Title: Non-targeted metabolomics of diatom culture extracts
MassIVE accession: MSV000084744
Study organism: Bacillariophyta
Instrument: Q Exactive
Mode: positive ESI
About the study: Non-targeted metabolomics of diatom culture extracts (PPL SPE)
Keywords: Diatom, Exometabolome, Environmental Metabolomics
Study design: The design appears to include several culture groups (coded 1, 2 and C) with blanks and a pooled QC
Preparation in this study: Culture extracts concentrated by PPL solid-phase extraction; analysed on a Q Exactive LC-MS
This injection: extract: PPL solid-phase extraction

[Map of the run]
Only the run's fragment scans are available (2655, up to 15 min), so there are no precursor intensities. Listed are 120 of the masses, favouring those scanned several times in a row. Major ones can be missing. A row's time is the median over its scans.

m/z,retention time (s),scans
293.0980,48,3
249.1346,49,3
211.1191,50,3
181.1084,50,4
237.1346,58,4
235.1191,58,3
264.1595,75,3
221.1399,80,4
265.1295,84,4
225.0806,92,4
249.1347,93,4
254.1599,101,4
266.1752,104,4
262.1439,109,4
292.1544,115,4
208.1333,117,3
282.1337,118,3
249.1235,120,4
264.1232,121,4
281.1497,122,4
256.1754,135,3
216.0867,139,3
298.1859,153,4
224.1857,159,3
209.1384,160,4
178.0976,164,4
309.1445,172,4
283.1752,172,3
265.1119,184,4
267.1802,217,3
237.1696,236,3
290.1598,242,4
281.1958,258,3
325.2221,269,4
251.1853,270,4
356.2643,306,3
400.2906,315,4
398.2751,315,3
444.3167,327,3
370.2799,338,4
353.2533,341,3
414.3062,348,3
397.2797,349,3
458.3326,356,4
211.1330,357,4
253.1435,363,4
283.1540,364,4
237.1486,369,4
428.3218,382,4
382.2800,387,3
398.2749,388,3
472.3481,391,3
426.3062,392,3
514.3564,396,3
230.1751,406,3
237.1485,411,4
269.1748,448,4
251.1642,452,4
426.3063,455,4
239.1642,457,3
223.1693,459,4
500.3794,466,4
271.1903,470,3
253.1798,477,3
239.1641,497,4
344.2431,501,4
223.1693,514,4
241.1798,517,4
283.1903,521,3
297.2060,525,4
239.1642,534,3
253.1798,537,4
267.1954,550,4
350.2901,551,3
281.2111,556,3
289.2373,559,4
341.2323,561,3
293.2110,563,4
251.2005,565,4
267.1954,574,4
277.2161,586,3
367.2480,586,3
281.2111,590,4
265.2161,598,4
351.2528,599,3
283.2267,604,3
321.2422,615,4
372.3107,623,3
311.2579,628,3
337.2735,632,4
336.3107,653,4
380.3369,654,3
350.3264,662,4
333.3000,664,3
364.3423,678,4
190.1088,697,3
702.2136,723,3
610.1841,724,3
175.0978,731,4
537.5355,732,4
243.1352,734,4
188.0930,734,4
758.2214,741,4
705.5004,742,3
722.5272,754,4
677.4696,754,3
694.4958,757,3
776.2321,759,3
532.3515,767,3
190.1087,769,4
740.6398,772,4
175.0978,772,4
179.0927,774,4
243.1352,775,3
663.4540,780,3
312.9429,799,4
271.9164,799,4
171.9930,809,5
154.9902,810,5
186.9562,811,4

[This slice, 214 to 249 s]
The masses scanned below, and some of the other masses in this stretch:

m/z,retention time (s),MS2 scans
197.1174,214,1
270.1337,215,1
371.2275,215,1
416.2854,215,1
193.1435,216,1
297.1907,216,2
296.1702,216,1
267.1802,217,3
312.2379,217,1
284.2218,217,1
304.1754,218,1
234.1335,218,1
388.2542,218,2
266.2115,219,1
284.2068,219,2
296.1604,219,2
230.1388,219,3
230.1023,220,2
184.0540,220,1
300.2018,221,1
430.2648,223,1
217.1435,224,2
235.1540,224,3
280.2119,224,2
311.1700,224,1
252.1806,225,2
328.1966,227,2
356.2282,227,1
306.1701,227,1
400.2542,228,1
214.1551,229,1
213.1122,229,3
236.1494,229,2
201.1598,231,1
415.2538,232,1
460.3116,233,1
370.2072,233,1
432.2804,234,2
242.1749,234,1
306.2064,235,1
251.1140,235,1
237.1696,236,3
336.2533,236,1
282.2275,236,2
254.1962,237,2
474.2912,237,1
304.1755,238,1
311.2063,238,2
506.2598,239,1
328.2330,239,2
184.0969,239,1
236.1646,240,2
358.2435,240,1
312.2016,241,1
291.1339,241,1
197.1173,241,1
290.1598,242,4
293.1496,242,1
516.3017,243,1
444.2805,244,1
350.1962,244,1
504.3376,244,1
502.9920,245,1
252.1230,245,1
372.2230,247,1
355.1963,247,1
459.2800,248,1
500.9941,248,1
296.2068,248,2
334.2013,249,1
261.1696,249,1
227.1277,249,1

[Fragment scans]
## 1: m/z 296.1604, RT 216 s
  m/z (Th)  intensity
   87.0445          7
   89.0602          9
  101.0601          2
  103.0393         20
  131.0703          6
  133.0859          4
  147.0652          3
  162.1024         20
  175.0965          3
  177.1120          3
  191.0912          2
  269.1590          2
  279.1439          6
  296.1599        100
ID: Best ion formula, uncertain: C14H22N3O4+. Another ion of the same compound would help confirm this.

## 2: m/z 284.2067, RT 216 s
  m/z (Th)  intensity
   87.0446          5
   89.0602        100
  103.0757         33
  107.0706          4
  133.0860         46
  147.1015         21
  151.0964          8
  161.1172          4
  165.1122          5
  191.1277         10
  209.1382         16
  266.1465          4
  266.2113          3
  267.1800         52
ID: C12H30NO6+; most likely C12H26O6 as [M+NH4]+. No structure assigned. Class: Organooxygen compounds.
Possible structures for C12H26O6 [M+NH4]+ (probability):
- CC(CO)OCC(C)OCCOCCOCCO (in silico) 0.05
- CC(O)COC(C)COCCOCCOCCO (in silico) 0.05
- COCCOCCOCCOCCOC(C)CO 0.03
- other 0.87

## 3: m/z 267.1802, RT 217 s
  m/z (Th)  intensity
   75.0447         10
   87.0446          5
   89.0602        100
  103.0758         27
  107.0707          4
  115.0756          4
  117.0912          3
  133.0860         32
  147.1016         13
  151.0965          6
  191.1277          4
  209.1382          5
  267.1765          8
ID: Appears at about the same time as scan 2, and together they fit one molecule, C12H26O6, as [M+NH4]+ there and [M+H]+ here. The ion is then C12H27O6+.

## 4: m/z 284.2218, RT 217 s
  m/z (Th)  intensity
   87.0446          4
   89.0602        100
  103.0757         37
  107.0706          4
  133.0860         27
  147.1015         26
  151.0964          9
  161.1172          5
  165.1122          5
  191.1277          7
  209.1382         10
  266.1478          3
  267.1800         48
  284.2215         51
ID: Ion formula C16H30NO3+; adduct and structure open. Another ion of the same compound would help confirm this.

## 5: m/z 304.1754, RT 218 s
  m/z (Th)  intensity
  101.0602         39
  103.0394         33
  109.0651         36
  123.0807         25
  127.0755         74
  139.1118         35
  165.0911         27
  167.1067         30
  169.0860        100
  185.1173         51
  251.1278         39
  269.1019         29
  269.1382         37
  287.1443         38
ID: C14H26NO6+; most likely C14H22O6 as [M+NH4]+. No structure assigned.

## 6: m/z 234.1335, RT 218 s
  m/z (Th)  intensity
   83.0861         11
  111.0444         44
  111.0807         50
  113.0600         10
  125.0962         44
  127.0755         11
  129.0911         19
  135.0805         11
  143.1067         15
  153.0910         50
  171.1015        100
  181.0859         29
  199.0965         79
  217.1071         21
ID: C10H20NO5+; most likely C10H16O5 as [M+NH4]+. No structure assigned.

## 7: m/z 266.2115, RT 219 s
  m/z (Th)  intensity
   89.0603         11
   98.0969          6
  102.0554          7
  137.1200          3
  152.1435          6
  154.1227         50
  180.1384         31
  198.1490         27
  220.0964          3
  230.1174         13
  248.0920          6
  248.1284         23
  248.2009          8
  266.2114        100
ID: Ion formula C16H28NO2+; adduct and structure open.

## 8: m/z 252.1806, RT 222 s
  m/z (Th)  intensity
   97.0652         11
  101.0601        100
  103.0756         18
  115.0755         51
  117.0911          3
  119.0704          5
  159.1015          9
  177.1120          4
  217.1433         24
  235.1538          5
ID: Ion formula C11H26NO5+; adduct and structure open.

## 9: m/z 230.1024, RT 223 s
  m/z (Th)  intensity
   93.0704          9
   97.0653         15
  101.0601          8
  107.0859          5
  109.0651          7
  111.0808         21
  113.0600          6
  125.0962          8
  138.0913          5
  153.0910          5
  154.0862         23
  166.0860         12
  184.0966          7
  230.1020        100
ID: Ion formula C10H16NO5+; adduct and structure open. Class: Carboxylic acids and derivatives.

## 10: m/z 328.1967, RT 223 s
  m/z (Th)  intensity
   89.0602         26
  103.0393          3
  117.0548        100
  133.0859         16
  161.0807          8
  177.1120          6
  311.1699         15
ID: [M+NH4]+ of C13H26O8, probably COC(=O)COCCOCCOCCOCCOCCO. Class: Carboxylic acids and derivatives.
Possible structures for C13H26O8 [M+NH4]+ (probability):
- COC(=O)COCCOCCOCCOCCOCCO 0.73
- other 0.27

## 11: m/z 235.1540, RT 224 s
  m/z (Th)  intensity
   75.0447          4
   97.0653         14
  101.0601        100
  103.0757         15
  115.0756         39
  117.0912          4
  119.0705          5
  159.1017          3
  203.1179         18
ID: Ion formula C11H23O5+; adduct and structure open.

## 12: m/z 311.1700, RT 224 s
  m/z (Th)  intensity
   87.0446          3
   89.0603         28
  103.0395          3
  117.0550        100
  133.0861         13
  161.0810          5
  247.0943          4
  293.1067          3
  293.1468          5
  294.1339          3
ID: Appears at about the same time as scan 10, and together they fit one molecule, C13H26O8, as [M+NH4]+ there and [M+H]+ here. [M+H]+ of C13H26O8; a weak lead is COC(=O)COCCOCCOCCOCCOCCO or something close to it.
Possible structures for C13H26O8 [M+H]+ (probability):
- COC(=O)COCCOCCOCCOCCOCCO 0.21
- other 0.79

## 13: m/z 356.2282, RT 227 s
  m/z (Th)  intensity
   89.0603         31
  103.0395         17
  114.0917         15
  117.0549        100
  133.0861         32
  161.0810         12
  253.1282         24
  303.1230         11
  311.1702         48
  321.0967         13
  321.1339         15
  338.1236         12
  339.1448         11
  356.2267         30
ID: C15H34NO8+; most likely C15H30O8 as [M+NH4]+. No structure assigned.

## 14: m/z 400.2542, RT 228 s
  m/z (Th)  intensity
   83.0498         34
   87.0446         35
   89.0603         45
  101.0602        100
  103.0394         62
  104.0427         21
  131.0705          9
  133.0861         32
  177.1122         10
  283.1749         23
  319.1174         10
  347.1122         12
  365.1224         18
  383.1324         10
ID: C17H38NO9+; most likely C17H34O9 as [M+NH4]+. No structure assigned.

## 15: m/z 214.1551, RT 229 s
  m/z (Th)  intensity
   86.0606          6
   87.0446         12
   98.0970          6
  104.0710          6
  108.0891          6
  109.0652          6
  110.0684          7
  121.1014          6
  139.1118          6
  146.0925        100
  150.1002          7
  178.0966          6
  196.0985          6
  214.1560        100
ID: Best ion formula, uncertain: C10H20N3O2+. The call may need more than this one scan.
Possible structures for C10H19N3O2 [M+H]+ (probability):
- CC(C)=CCNC(N)=NCCCC(=O)O 0.15
- N-(3-carboxypropyl)-N-(3-methyl-2-butenyl) guanidine, CC(C)=CCN(CCCC(=O)O)C(=N)N 0.07
- CC(C)=CCOC(=O)CCCN=C(N)N (in silico) 0.04
- other 0.74

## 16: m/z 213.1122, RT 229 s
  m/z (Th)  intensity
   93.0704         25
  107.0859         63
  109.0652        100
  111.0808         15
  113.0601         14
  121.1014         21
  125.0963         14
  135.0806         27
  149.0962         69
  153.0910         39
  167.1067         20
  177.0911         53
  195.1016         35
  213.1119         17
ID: C11H17O4+; most likely C11H16O4 as [M+H]+. No structure assigned.

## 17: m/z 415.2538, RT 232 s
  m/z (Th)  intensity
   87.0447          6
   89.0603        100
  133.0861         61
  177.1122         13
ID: Tentative: Nonaethylene glycol (C18H38O10, [M+H]+), OCCOCCOCCOCCOCCOCCOCCOCCOCCO, or a close isomer. Compound class: Organooxygen compounds.

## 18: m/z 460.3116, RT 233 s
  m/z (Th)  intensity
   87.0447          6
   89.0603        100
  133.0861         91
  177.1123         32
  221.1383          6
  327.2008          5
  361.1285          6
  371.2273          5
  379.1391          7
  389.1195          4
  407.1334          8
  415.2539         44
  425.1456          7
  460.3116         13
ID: C20H46NO10+; most likely C20H42O10 as [M+NH4]+. No structure assigned. Class: Organooxygen compounds.

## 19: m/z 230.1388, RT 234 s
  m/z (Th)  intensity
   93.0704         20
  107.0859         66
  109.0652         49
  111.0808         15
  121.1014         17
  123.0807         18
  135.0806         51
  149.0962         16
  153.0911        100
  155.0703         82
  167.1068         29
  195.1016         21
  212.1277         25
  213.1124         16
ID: Ion formula C11H20NO4+; adduct and structure open.

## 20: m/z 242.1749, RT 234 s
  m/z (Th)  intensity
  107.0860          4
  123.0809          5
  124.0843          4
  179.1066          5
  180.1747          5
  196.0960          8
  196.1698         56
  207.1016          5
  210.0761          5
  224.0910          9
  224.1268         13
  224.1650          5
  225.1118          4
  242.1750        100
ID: C13H24NO3+; most likely C13H23NO3 as [M+H]+. No structure assigned.

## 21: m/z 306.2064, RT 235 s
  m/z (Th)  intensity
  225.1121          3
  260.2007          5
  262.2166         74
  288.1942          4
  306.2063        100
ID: Ion formula C18H28NO3+; adduct and structure open.

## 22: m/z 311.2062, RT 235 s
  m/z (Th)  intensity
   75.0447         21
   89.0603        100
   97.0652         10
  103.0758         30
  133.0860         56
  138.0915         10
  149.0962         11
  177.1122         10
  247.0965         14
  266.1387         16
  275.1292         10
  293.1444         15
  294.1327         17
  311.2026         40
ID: C14H31O7+; most likely C14H30O7 as [M+H]+. No structure assigned.

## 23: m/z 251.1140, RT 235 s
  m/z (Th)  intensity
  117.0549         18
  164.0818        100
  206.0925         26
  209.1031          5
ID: C11H15N4O3+; most likely C11H14N4O3 as [M+H]+. No structure assigned.

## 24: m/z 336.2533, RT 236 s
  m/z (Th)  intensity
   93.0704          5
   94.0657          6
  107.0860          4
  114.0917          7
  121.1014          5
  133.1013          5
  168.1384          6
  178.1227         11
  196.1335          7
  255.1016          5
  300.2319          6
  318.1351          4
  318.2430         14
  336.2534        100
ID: Ion formula C20H34NO3+; adduct and structure open.

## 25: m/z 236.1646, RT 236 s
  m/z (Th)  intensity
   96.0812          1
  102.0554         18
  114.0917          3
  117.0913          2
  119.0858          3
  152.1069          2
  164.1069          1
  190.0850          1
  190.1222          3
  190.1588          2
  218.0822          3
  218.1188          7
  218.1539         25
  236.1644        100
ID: C14H22NO2+; most likely C14H21NO2 as [M+H]+. No structure assigned.

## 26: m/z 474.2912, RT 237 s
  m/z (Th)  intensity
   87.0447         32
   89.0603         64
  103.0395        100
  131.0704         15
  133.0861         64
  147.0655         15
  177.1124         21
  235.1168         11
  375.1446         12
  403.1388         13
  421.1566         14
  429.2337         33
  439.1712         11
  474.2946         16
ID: C20H44NO11+; most likely C20H40O11 as [M+NH4]+. No structure assigned.
Possible structures for C20H40O11 [M+NH4]+ (probability):
- CCOC(=O)COCCOCCOCCOCCOCCOCCOCCOCCO (in silico) 0.11
- COC(=O)CCOCCOCCOCCOCCOCCOCCOCCOCCO 0.04
- other 0.85

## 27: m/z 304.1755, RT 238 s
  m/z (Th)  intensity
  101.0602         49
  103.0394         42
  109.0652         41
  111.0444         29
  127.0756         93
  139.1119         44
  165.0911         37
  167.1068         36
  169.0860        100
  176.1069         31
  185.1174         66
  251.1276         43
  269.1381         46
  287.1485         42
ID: Ion formula C14H26NO6+; adduct and structure open.

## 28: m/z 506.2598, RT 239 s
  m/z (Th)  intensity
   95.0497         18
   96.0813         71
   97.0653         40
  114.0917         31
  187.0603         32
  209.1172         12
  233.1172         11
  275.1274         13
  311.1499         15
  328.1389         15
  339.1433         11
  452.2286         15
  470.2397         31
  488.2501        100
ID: Ion formula C23H40NO11+; adduct and structure open.

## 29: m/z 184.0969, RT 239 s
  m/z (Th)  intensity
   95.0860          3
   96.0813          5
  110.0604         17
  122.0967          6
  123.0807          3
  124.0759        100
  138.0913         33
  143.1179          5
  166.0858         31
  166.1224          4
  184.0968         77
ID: Ion formula C9H14NO3+; adduct and structure open.

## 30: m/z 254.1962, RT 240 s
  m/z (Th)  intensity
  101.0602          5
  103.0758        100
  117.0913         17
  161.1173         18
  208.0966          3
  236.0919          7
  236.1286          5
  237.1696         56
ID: C11H28NO5+; most likely C11H24O5 as [M+NH4]+. No structure assigned. Class: Organooxygen compounds.
Possible structures for C11H24O5 [M+NH4]+ (probability):
- CC(O)COC(C)COC(C)COCCO 0.28
- CC(CO)OCC(C)OCC(C)OCCO (in silico) 0.04
- other 0.68

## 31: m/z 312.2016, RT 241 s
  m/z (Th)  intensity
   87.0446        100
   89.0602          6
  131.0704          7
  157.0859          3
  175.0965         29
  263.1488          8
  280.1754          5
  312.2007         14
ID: C13H30NO7+; most likely C13H26O7 as [M+NH4]+. No structure assigned. Class: Organooxygen compounds.
Possible structures for C13H26O7 [M+NH4]+ (probability):
- COCCOCCOCCOCCOCCOC(C)=O 0.18
- 2-methoxy-1,4,7,10,13,16-hexaoxacyclooctadecane, COC1COCCOCCOCCOCCOCCO1 0.07
- COCCOCCOCCOCCOCCOCC=O 0.03
- other 0.72

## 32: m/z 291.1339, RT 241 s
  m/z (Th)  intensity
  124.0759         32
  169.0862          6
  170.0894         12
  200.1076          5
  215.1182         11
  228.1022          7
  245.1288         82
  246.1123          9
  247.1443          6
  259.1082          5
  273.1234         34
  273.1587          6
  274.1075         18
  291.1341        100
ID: Ion formula C15H19N2O4+; adduct and structure open.

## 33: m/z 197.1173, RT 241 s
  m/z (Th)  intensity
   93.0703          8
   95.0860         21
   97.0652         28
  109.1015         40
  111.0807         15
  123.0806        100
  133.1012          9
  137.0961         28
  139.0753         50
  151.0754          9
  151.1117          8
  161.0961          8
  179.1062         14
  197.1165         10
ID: Ion formula C11H17O3+; adduct and structure open.

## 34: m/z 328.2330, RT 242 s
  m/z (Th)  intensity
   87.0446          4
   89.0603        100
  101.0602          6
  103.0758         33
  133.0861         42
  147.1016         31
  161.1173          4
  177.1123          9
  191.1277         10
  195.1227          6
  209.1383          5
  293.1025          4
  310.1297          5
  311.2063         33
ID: Appears at about the same time as scan 22, and together they fit one molecule, C14H30O7, as [M+H]+ there and [M+NH4]+ here. That would make the ion C14H34NO7+.
Possible structures for C14H30O7 [M+NH4]+ (probability):
- OCCCOCCOCCOCCOCCOCCCO 0.10
- OCCCOCCCOCCOCCOCCOCCO (in silico) 0.05
- CC(O)COC(C)COCCOCCOCCOCCO (in silico) 0.04
- other 0.81

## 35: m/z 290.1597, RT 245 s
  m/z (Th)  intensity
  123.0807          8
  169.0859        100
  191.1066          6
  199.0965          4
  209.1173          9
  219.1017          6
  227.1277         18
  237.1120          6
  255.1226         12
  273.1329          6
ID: Ion formula C13H24NO6+; adduct and structure open.

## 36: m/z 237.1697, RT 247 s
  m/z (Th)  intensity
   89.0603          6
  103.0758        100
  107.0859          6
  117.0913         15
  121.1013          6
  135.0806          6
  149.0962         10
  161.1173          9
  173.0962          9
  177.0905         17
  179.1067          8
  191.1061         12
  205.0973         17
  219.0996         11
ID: Comes out with scan 30, and the two masses fit one molecule, C11H24O5, as [M+NH4]+ there and [M+H]+ here. So this ion is probably C11H25O5+.

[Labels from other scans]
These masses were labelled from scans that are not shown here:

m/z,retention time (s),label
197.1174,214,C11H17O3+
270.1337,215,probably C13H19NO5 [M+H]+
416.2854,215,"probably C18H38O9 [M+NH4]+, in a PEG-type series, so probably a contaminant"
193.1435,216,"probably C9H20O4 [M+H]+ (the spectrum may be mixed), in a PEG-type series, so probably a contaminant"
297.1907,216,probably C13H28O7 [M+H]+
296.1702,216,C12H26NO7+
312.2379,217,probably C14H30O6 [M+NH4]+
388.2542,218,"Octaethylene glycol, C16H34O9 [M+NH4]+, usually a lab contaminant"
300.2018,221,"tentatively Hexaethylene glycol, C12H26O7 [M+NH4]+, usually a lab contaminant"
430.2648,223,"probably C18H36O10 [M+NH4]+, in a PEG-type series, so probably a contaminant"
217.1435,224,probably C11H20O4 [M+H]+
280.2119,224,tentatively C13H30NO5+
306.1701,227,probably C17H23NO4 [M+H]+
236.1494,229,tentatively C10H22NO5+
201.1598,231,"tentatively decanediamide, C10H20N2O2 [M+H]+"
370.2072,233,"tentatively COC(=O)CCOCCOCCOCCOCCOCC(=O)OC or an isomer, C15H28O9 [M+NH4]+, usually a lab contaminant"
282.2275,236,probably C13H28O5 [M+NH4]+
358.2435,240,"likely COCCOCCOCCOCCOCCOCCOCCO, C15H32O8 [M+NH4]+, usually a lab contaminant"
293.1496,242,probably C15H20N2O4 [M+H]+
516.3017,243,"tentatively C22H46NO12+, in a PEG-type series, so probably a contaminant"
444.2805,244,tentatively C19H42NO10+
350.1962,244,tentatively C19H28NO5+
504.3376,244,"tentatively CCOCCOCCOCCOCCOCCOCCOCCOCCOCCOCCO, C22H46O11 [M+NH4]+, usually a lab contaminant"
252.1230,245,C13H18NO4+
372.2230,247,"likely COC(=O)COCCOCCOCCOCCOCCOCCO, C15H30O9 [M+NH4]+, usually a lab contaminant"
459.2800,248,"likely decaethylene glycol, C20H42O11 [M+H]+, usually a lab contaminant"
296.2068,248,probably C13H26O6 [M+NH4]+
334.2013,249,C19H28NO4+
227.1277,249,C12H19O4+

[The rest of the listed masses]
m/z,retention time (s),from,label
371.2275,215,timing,"probably [M+H]+ of the molecule that gives 388.2542 (Octaethylene glycol), usually a lab contaminant"
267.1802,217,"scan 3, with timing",probably [M+H]+ of the molecule that gives 284.2068 (C12H26O6)
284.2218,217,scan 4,probably C16H30NO3+
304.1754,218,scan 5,probably C14H22O6 [M+NH4]+
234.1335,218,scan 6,probably C10H16O5 [M+NH4]+
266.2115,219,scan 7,C16H28NO2+
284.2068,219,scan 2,probably C12H26O6 [M+NH4]+
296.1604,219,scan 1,tentatively C14H22N3O4+
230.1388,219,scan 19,C11H20NO4+
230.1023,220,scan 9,C10H16NO5+
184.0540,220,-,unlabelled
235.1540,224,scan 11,C11H23O5+
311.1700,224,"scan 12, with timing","probably [M+H]+ of the molecule that gives 328.1966 (likely COC(=O)COCCOCCOCCOCCOCCO), usually a lab contaminant"
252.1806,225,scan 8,C11H26NO5+
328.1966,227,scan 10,"likely COC(=O)COCCOCCOCCOCCOCCO, C13H26O8 [M+NH4]+, usually a lab contaminant"
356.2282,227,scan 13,probably C15H30O8 [M+NH4]+
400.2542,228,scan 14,probably C17H34O9 [M+NH4]+
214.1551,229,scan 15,tentatively C10H20N3O2+
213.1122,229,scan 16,probably C11H16O4 [M+H]+
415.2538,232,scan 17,"tentatively Nonaethylene glycol or an isomer, C18H38O10 [M+H]+, usually a lab contaminant"
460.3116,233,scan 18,"probably C20H42O10 [M+NH4]+, in a PEG-type series, so probably a contaminant"
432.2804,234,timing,"probably [M+NH4]+ of the molecule that gives 415.2538 (tentatively Nonaethylene glycol or an isomer), usually a lab contaminant"
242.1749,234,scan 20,probably C13H23NO3 [M+H]+
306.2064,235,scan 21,C18H28NO3+
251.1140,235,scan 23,probably C11H14N4O3 [M+H]+
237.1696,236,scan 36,"probably C11H24O5 [M+H]+, in a PEG-type series, so probably a contaminant"
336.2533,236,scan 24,C20H34NO3+
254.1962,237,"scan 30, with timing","probably [M+NH4]+ of the molecule that gives 237.1696 (C11H24O5), in a PEG-type series, so probably a contaminant"
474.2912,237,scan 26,"probably C20H40O11 [M+NH4]+, in a PEG-type series, so probably a contaminant"
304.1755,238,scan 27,C14H26NO6+
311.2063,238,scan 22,probably C14H30O7 [M+H]+
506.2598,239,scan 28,C23H40NO11+
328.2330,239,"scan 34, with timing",probably [M+NH4]+ of the molecule that gives 311.2063 (C14H30O7)
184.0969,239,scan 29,C9H14NO3+
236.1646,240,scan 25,probably C14H21NO2 [M+H]+
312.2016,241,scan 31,probably C13H26O7 [M+NH4]+
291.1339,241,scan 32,C15H19N2O4+
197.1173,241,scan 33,C11H17O3+
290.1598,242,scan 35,C13H24NO6+
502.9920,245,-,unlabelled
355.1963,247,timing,"probably [M+H]+ of the molecule that gives 372.2230 (likely COC(=O)COCCOCCOCCOCCOCCOCCO), usually a lab contaminant"
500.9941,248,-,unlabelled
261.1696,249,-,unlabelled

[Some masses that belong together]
- At 218 s, 2 masses probably come from one molecule, Octaethylene glycol (C16H34O9), usually a lab contaminant: 388.2542 [M+NH4]+ and 371.2275 [M+H]+.
- At 219 s, 2 masses probably come from one molecule, C12H26O6: 284.2068 [M+NH4]+ and 267.1802 [M+H]+.
- At 227 s, 2 masses probably come from one molecule, likely COC(=O)COCCOCCOCCOCCOCCO (C13H26O8), usually a lab contaminant: 328.1966 [M+NH4]+ and 311.1700 [M+H]+.
- At 232 s, 2 masses probably come from one molecule, tentatively Nonaethylene glycol or an isomer (C18H38O10), usually a lab contaminant: 415.2538 [M+H]+ and 432.2804 [M+NH4]+.
- At 236 s, 2 masses probably come from one molecule, C11H24O5, in a PEG-type series, so probably a contaminant: 237.1696 [M+H]+ and 254.1962 [M+NH4]+.
- At 238 s, 2 masses probably come from one molecule, C14H30O7: 311.2063 [M+H]+ and 328.2330 [M+NH4]+.
- At 247 s, 2 masses probably come from one molecule, likely COC(=O)COCCOCCOCCOCCOCCOCCO (C15H30O9), usually a lab contaminant: 372.2230 [M+NH4]+ and 355.1963 [M+H]+.